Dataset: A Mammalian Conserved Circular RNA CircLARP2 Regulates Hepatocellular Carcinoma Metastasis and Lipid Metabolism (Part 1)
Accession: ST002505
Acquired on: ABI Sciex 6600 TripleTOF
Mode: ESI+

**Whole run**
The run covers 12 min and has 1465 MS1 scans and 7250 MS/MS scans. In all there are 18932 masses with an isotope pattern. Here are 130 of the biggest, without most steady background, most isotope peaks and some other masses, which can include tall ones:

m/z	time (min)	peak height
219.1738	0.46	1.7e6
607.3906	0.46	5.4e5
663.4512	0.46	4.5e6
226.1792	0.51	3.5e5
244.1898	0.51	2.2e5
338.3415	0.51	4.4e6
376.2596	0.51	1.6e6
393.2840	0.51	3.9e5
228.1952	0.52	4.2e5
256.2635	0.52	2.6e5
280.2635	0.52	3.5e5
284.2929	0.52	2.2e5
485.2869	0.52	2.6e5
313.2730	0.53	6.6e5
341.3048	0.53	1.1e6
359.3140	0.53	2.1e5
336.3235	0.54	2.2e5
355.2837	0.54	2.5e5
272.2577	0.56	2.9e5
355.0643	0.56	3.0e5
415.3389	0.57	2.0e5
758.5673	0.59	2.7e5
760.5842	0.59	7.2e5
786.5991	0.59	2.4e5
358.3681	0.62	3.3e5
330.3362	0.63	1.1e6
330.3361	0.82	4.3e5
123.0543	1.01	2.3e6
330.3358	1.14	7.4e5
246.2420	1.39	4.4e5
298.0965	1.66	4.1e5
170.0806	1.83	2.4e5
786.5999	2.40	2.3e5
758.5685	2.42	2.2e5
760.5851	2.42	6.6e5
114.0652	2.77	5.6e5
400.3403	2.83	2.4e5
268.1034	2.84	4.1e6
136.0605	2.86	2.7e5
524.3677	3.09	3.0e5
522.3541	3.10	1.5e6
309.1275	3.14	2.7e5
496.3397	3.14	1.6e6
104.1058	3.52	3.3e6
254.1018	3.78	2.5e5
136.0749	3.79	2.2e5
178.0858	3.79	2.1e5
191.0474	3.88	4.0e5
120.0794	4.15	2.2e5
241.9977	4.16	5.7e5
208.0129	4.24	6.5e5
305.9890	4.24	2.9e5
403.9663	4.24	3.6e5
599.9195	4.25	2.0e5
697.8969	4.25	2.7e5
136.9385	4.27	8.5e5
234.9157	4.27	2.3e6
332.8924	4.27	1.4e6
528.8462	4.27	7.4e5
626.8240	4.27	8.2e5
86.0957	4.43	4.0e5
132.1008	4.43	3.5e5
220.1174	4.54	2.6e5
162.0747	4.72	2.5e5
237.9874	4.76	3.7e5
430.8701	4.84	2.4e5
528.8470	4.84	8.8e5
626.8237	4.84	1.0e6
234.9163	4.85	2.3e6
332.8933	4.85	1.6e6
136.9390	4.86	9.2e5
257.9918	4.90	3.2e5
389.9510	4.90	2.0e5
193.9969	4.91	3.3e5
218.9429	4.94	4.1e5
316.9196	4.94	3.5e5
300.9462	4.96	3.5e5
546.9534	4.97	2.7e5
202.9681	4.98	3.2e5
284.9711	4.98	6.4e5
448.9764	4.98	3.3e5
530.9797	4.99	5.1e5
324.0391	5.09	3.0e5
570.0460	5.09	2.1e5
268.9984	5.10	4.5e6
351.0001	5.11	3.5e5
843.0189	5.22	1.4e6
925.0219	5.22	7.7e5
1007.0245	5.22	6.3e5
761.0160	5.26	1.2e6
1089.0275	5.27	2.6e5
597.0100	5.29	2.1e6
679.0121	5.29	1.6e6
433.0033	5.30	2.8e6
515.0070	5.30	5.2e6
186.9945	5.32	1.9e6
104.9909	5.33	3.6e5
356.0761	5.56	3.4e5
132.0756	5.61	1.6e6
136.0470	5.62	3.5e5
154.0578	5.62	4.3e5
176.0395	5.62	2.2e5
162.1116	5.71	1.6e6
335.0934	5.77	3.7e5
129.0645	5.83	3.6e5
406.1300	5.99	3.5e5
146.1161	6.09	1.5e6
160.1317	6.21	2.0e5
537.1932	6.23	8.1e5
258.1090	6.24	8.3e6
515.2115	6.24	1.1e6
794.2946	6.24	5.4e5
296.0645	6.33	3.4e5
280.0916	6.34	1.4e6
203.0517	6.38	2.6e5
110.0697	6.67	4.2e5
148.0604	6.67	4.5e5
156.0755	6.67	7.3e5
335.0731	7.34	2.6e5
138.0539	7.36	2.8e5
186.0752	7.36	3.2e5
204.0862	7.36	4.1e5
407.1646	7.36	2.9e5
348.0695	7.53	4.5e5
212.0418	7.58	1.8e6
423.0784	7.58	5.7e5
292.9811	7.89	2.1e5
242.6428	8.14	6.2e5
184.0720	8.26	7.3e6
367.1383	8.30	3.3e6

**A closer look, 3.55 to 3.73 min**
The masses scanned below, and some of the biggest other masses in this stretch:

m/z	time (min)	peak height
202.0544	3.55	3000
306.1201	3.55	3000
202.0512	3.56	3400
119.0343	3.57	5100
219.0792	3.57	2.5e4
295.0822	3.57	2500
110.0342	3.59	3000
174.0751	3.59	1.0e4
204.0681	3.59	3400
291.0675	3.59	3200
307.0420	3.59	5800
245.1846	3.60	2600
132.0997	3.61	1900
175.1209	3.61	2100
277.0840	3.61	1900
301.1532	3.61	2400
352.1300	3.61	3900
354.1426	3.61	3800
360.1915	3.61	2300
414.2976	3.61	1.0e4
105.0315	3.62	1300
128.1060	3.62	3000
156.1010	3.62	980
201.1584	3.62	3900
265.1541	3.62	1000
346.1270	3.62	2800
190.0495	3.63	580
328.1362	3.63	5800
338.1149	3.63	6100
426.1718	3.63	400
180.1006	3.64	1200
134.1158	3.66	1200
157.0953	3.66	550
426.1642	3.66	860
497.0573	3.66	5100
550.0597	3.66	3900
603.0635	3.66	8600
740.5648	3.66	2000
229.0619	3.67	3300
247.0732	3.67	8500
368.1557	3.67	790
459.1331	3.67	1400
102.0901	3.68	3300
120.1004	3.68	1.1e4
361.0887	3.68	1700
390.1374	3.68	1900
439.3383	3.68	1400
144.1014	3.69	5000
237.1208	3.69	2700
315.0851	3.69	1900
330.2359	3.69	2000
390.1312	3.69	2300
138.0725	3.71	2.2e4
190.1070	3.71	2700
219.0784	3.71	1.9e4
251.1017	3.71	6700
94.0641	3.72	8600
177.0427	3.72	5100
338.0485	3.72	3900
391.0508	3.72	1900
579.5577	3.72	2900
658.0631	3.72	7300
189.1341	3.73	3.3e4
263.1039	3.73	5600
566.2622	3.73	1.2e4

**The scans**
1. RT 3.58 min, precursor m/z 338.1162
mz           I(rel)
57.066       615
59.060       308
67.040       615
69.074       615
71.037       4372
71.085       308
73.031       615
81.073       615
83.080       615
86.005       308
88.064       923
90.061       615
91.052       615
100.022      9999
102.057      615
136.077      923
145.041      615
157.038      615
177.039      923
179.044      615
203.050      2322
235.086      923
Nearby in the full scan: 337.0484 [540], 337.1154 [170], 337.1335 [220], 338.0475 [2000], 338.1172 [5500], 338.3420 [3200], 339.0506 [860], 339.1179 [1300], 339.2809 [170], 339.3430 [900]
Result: Ion formula probably C15H20N3O4S+. The call may need more than this one scan. Confidence 0.62.
Peak formulas, by exact mass:
- m/z 100.022 C4H6NS+
- m/z 179.044 C8H7N2O3+ (C7H13NOS lost)
- m/z 235.086 C15H11N2O+
Candidates for C15H19N3O4S [M+H]+, with the chance of each:
- DansylAla, CN(C)c1cccc2c(S(=O)(=O)NCC(N)C(=O)O)cccc12 (0.08)
- CCOC(=O)NNS(=O)(=O)c1cccc2c(N(C)C)cccc12 (in silico) (0.07)
- other (0.85)

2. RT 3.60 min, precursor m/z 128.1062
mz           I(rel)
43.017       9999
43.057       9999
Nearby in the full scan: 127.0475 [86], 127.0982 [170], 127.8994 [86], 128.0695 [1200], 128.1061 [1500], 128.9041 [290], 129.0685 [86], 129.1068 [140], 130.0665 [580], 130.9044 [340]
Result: Ion formula probably C7H14NO+. Another ion of the same compound would help confirm this. Confidence 0.57.
Peak formulas, by exact mass:
- m/z 43.017 C2H3O+ (C5H11N lost)

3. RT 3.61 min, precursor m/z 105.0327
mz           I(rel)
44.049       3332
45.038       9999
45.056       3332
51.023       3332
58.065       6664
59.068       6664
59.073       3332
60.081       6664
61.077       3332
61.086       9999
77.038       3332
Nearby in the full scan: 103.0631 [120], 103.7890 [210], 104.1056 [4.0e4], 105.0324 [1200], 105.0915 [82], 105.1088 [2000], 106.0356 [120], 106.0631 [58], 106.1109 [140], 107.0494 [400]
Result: Ion formula probably C7H5O+. Possibly formed in the source. Much of the strong signal is not assigned to this ion. The spectrum may be mixed.

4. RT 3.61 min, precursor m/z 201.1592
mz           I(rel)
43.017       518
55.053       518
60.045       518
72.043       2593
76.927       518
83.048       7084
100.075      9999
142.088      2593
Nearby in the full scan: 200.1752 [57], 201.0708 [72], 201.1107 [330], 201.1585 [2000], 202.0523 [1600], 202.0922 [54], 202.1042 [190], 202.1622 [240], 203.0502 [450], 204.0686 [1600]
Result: Ion formula C10H21N2O2+; adduct and structure open. Confidence 1.00.
Peak formulas, by exact mass:
- m/z 43.017 C2H3O+ (C8H18N2O lost)
- m/z 55.053 C4H7+ (C6H14N2O2 lost)
- m/z 60.045 C2H6NO+ (C8H15NO lost)
- m/z 83.048 C5H7O+ (C5H14N2O lost)
- m/z 100.075 C5H10NO+ (C5H11NO lost)
Candidates for C10H21N2O2 [M]+, with the chance of each:
- CC(=O)CC(C[N+](C)(C)C)NC(C)=O (in silico) (0.13)
- CC(=O)NC(=O)CCCC[N+](C)(C)C (in silico) (0.03)
- other (0.84)

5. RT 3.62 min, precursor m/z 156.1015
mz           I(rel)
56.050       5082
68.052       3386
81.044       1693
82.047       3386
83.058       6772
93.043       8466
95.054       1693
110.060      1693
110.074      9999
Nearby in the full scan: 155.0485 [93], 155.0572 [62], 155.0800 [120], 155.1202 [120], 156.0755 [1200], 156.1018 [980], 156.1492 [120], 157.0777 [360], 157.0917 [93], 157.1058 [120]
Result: Ion formula probably C8H14NO2+. Much of the strong signal is not assigned to this ion. The spectrum may be mixed.

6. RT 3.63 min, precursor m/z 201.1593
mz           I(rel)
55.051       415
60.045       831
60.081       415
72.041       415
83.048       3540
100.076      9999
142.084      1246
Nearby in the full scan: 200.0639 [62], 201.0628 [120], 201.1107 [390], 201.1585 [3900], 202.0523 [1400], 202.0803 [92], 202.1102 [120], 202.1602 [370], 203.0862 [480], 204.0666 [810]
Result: Ion formula C10H21N2O2+; adduct and structure open. Confidence 1.00.
Peak formulas, by exact mass:
- m/z 60.045 C2H6NO+ (C8H15NO lost)
- m/z 60.081 C3H10N+ (C7H11NO2 lost)
- m/z 83.048 C5H7O+ (C5H14N2O lost)
- m/z 100.076 C5H10NO+ (C5H11NO lost)
Candidates for C10H21N2O2 [M]+, with the chance of each:
- CC(=O)CC(C[N+](C)(C)C)NC(C)=O (in silico) (0.13)
- CC(=O)NC(=O)CCCC[N+](C)(C)C (in silico) (0.03)
- other (0.84)

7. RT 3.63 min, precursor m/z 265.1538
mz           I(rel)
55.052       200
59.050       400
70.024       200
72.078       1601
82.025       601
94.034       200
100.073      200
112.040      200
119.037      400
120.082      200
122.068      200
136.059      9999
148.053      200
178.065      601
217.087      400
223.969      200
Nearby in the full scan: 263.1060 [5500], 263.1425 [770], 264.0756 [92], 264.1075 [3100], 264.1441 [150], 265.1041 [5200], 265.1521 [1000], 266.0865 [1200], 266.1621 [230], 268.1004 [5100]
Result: Ion formula probably C14H21N2O3+. A better scan would help confirm this. Much of the strong signal is not assigned to this ion. The spectrum may be mixed.

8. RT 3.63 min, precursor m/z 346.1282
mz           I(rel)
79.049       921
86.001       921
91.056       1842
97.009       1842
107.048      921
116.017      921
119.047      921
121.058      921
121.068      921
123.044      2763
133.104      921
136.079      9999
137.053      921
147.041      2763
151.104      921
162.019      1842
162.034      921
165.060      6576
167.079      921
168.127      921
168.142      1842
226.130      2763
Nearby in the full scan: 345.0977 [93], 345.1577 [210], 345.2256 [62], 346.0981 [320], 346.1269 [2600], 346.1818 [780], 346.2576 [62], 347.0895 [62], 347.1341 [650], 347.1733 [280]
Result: Ion formula probably C18H20NO6+. Much of the strong signal is not assigned to this ion.

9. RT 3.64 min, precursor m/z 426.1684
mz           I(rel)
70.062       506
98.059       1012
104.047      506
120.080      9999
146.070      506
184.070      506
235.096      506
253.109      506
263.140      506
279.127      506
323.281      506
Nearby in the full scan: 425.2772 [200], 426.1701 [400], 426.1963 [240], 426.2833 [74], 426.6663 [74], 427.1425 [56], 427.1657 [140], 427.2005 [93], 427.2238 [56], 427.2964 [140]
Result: Likely formula C19H27N3O6S ([M+H]+, ion C19H28N3O6S+). Confidence 0.91. Likely class: Polypeptides. A better scan would help confirm this. The spectrum may be mixed.
Peak formulas, by exact mass:
- m/z 98.059 C5H8NO+
- m/z 120.080 C8H10N+
- m/z 146.070 C8H8N3+
- m/z 184.070 C7H10N3O3+
- m/z 235.096 C13H15O4+ (C6H13N3O2S lost)
- m/z 253.109 C10H21O5S+ (C9H7N3O lost)
- m/z 279.127 C12H23O5S+ (C7H5N3O lost)
Candidates for C19H27N3O6S [M+H]+, with the chance of each:
- CSCCC(NC(C)=O)C(=O)NC(Cc1ccccc1)C(=O)NC(CO)C(=O)O (in silico) (0.21)
- other (0.79)

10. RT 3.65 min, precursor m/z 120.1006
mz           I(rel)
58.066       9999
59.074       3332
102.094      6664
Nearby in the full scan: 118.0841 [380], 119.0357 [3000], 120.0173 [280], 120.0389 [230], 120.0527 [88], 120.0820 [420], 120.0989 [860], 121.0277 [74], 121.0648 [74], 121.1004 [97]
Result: Ion formula C5H14NO2+; adduct and structure open. Confidence 1.00. The spectrum may be mixed.
Peak formulas, by exact mass:
- m/z 58.066 C3H8N+ (C2H6O2 lost)
Candidates for C5H13NO2 [M+H]+, with the chance of each:
- 1-hydroxy-2-(trimethylazaniumyl)ethanolate, C[N+](C)(C)CC([O-])O (0.28)
- other (0.72)

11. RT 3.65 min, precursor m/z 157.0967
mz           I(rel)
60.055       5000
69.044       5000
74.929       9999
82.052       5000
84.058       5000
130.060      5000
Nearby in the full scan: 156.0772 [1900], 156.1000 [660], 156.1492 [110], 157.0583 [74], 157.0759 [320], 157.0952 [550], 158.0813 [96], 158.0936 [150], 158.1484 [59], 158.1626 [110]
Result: Ion formula probably C7H13N2O2+. A better scan would help confirm this. Much of the strong signal is not assigned to this ion.

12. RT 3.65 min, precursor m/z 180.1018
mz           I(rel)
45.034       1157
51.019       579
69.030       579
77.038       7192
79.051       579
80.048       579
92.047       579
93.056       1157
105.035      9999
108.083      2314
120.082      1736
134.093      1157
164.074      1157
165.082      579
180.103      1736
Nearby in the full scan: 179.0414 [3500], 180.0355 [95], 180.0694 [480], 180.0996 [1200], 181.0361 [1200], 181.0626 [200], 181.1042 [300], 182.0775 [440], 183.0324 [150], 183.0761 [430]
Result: Ion formula probably C10H14NO2+.

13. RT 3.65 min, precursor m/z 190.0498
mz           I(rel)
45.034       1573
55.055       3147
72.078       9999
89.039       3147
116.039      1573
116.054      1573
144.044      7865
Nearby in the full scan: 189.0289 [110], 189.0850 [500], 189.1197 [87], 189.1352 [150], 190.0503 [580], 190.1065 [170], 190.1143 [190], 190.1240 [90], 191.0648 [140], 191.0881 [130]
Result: Likely formula C10H7NO3 ([M+H]+, ion C10H8NO3+).

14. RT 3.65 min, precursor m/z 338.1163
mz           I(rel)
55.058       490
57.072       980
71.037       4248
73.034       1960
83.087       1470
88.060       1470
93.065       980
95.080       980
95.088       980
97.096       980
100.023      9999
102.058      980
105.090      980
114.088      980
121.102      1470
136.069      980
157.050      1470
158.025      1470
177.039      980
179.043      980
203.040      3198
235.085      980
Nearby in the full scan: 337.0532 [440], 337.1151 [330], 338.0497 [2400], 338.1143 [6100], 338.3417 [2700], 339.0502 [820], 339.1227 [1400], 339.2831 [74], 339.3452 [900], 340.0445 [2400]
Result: By mass alone: 121.102 C9H13+, 105.090 C5H13O2+.

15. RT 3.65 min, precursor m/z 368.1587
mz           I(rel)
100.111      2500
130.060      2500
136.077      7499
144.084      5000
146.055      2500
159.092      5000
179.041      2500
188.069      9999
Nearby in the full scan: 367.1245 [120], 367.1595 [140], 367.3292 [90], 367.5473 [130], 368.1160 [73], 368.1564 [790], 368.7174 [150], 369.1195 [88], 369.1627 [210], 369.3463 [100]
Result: Likely formula C20H21N3O4 ([M+H]+, ion C20H22N3O4+). Confidence 0.93. Likely class: Carboxylic acids and derivatives.
Peak formulas, by exact mass:
- m/z 100.111 C6H14N+
- m/z 130.060 C4H8N3O2+
- m/z 146.055 C4H8N3O3+
- m/z 159.092 C10H11N2+
- m/z 188.069 C11H10NO2+ (C9H12N2O2 lost)
Candidates for C20H21N3O4 [M+H]+, with the chance of each:
- YW dipeptide, NC(Cc1ccc(O)cc1)C(=O)NC(Cc1c[nH]c2ccccc12)C(=O)O (0.50)
- Tryptophyltyrosine, NC(Cc1c[nH]c2ccccc12)C(=O)NC(Cc1ccc(O)cc1)C(=O)O (0.09)
- NC(Cc1ccc(O)cc1)C(=O)OC(=O)C(N)Cc1c[nH]c2ccccc12 (0.07)
- NC(Cc1ccc(OC(=O)C(N)Cc2c[nH]c3ccccc23)cc1)C(=O)O (0.03)
- other (0.31)

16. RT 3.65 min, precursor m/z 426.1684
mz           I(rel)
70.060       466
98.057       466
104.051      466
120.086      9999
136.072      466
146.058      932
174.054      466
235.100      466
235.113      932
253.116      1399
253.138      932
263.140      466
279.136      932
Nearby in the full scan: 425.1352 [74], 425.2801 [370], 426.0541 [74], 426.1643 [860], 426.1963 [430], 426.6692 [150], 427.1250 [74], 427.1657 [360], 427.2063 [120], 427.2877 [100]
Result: Likely formula C19H27N3O6S ([M+H]+, ion C19H28N3O6S+). The spectrum may be mixed.

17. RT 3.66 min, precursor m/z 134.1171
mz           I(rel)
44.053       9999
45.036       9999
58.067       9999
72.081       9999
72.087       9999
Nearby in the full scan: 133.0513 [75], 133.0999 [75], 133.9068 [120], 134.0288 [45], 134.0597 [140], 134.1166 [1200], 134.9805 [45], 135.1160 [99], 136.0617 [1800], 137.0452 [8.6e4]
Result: Ion formula C6H16NO2+; adduct and structure open. Much of the strong signal is not assigned to this ion.

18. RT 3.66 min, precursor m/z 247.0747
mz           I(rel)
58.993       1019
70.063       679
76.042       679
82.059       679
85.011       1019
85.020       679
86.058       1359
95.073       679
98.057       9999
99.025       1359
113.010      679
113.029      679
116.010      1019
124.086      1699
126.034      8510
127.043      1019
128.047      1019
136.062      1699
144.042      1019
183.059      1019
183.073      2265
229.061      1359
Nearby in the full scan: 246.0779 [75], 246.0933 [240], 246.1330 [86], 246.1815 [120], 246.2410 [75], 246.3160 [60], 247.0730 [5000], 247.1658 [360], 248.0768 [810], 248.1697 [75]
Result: Mass differences fit CH2O2 + H2O to 183.059.

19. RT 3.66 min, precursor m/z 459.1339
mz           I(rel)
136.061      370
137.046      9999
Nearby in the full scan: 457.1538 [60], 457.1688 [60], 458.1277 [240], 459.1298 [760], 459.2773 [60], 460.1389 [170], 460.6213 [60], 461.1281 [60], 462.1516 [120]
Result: Likely formula C8H14N2O3S ([2M+Na]+, ion C16H28N4NaO6S2+). Confidence 0.83. Likely class: Carboxylic acids and derivatives. Another ion of the same compound would help confirm this.

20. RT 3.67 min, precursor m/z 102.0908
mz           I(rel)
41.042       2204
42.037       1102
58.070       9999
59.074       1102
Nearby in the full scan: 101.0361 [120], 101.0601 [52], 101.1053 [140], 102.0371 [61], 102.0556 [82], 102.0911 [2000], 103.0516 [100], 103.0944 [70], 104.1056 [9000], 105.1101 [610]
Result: Ion formula C5H12NO+; adduct and structure open. A better scan would help confirm this. Much of the strong signal is not assigned to this ion.

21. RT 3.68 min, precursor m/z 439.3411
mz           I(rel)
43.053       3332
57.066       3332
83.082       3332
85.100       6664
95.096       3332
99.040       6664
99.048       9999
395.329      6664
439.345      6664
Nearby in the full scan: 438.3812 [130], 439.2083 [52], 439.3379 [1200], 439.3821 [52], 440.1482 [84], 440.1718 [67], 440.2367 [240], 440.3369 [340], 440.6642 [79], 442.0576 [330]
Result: Ion formula C26H47O5+; adduct and structure open. A better scan would help confirm this. Much of the strong signal is not assigned to this ion.

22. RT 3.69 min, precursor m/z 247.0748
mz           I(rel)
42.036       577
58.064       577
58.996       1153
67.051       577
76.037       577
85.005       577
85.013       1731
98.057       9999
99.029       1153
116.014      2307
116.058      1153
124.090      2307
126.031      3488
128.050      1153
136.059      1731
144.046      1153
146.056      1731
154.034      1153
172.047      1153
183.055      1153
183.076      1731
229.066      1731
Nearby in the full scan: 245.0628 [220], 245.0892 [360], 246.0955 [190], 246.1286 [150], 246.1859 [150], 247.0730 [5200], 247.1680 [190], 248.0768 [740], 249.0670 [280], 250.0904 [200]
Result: Mass differences fit H2O to 229.066. By mass alone: 58.064 C3H8N+.

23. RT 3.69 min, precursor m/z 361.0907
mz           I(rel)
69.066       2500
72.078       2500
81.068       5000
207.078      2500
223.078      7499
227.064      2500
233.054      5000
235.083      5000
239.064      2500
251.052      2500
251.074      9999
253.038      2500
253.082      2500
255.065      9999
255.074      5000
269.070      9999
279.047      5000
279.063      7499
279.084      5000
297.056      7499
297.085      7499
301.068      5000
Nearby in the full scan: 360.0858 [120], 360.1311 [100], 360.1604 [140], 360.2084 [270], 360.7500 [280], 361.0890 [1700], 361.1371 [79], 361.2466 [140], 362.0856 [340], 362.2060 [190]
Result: Ion formula probably C18H17O8+. Another ion of the same compound would help confirm this. Much of the strong signal is not assigned to this ion.

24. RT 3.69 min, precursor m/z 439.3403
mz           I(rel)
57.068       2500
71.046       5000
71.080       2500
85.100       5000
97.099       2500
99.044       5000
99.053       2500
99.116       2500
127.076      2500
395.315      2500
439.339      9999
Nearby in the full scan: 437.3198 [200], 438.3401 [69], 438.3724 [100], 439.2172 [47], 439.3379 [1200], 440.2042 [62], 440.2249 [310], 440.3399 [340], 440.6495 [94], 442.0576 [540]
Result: Ion formula C26H47O5+; adduct and structure open. A better scan would help confirm this. Confidence 0.95.
Peak formulas, by exact mass:
- m/z 57.068 C4H9+
- m/z 85.100 C6H13+
- m/z 99.044 C5H7O2+
- m/z 99.116 C7H15+
- m/z 127.076 C7H11O2+
- m/z 395.315 C24H43O4+ (C2H4O lost)
- m/z 439.339 C26H47O5+ (precursor)

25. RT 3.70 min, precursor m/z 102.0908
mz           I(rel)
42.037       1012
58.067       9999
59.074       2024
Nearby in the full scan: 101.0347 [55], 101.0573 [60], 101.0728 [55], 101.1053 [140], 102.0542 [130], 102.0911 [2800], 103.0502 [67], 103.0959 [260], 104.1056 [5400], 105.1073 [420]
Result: Ion formula C5H12NO+; adduct and structure open. A better scan would help confirm this. Much of the strong signal is not assigned to this ion.

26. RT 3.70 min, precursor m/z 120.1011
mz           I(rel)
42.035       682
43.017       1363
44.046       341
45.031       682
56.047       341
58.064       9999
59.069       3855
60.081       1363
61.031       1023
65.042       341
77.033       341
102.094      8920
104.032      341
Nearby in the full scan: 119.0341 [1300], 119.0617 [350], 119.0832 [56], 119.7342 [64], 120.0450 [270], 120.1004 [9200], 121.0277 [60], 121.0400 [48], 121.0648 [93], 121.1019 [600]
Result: Ion formula C5H14NO2+; adduct and structure open. A better scan would help confirm this.

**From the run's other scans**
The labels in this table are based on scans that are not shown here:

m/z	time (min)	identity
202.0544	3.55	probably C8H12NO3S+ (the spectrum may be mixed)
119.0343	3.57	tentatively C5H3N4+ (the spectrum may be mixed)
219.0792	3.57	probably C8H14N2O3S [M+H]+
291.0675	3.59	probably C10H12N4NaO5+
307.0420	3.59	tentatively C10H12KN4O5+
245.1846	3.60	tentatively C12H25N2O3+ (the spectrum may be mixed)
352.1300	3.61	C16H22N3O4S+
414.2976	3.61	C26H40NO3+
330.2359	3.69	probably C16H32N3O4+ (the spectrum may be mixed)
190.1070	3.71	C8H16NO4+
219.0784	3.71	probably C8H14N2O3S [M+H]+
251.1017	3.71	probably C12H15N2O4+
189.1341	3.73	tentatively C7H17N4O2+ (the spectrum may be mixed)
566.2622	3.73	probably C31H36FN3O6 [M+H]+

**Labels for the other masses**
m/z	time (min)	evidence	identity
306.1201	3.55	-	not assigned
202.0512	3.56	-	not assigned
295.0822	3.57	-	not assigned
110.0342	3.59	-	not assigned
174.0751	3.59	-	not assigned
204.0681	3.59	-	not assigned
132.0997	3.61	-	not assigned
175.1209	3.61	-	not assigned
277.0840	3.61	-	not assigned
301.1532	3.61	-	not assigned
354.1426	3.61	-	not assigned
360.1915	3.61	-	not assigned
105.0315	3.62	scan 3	tentatively C7H5O+ (the spectrum may be mixed)
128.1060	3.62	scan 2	tentatively C7H14NO+
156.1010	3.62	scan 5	tentatively C8H14NO2+ (the spectrum may be mixed)
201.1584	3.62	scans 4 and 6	C10H21N2O2+
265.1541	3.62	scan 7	tentatively C14H21N2O3+ (the spectrum may be mixed)
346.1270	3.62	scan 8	tentatively C18H20NO6+ (the spectrum may be mixed)
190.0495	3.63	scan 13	probably C10H7NO3 [M+H]+
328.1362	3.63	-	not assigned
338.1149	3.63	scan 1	tentatively C15H20N3O4S+
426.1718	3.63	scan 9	probably C19H27N3O6S [M+H]+ (the spectrum may be mixed)
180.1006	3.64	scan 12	tentatively C10H14NO2+
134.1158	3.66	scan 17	probably C6H16NO2+ (the spectrum may be mixed)
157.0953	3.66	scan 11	tentatively C7H13N2O2+ (the spectrum may be mixed)
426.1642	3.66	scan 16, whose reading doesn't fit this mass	not assigned
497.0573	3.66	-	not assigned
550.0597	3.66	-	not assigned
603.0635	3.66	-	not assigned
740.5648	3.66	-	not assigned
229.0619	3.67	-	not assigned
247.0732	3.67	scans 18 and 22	not assigned
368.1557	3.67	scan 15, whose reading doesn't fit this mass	not assigned
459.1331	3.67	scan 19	probably C8H14N2O3S [2M+Na]+
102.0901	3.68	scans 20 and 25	probably C5H12NO+ (the spectrum may be mixed)
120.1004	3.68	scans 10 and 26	C5H14NO2+ (the spectrum may be mixed)
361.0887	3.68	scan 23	tentatively C18H17O8+ (the spectrum may be mixed)
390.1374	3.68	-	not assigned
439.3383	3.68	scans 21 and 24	probably C26H47O5+ (the spectrum may be mixed)
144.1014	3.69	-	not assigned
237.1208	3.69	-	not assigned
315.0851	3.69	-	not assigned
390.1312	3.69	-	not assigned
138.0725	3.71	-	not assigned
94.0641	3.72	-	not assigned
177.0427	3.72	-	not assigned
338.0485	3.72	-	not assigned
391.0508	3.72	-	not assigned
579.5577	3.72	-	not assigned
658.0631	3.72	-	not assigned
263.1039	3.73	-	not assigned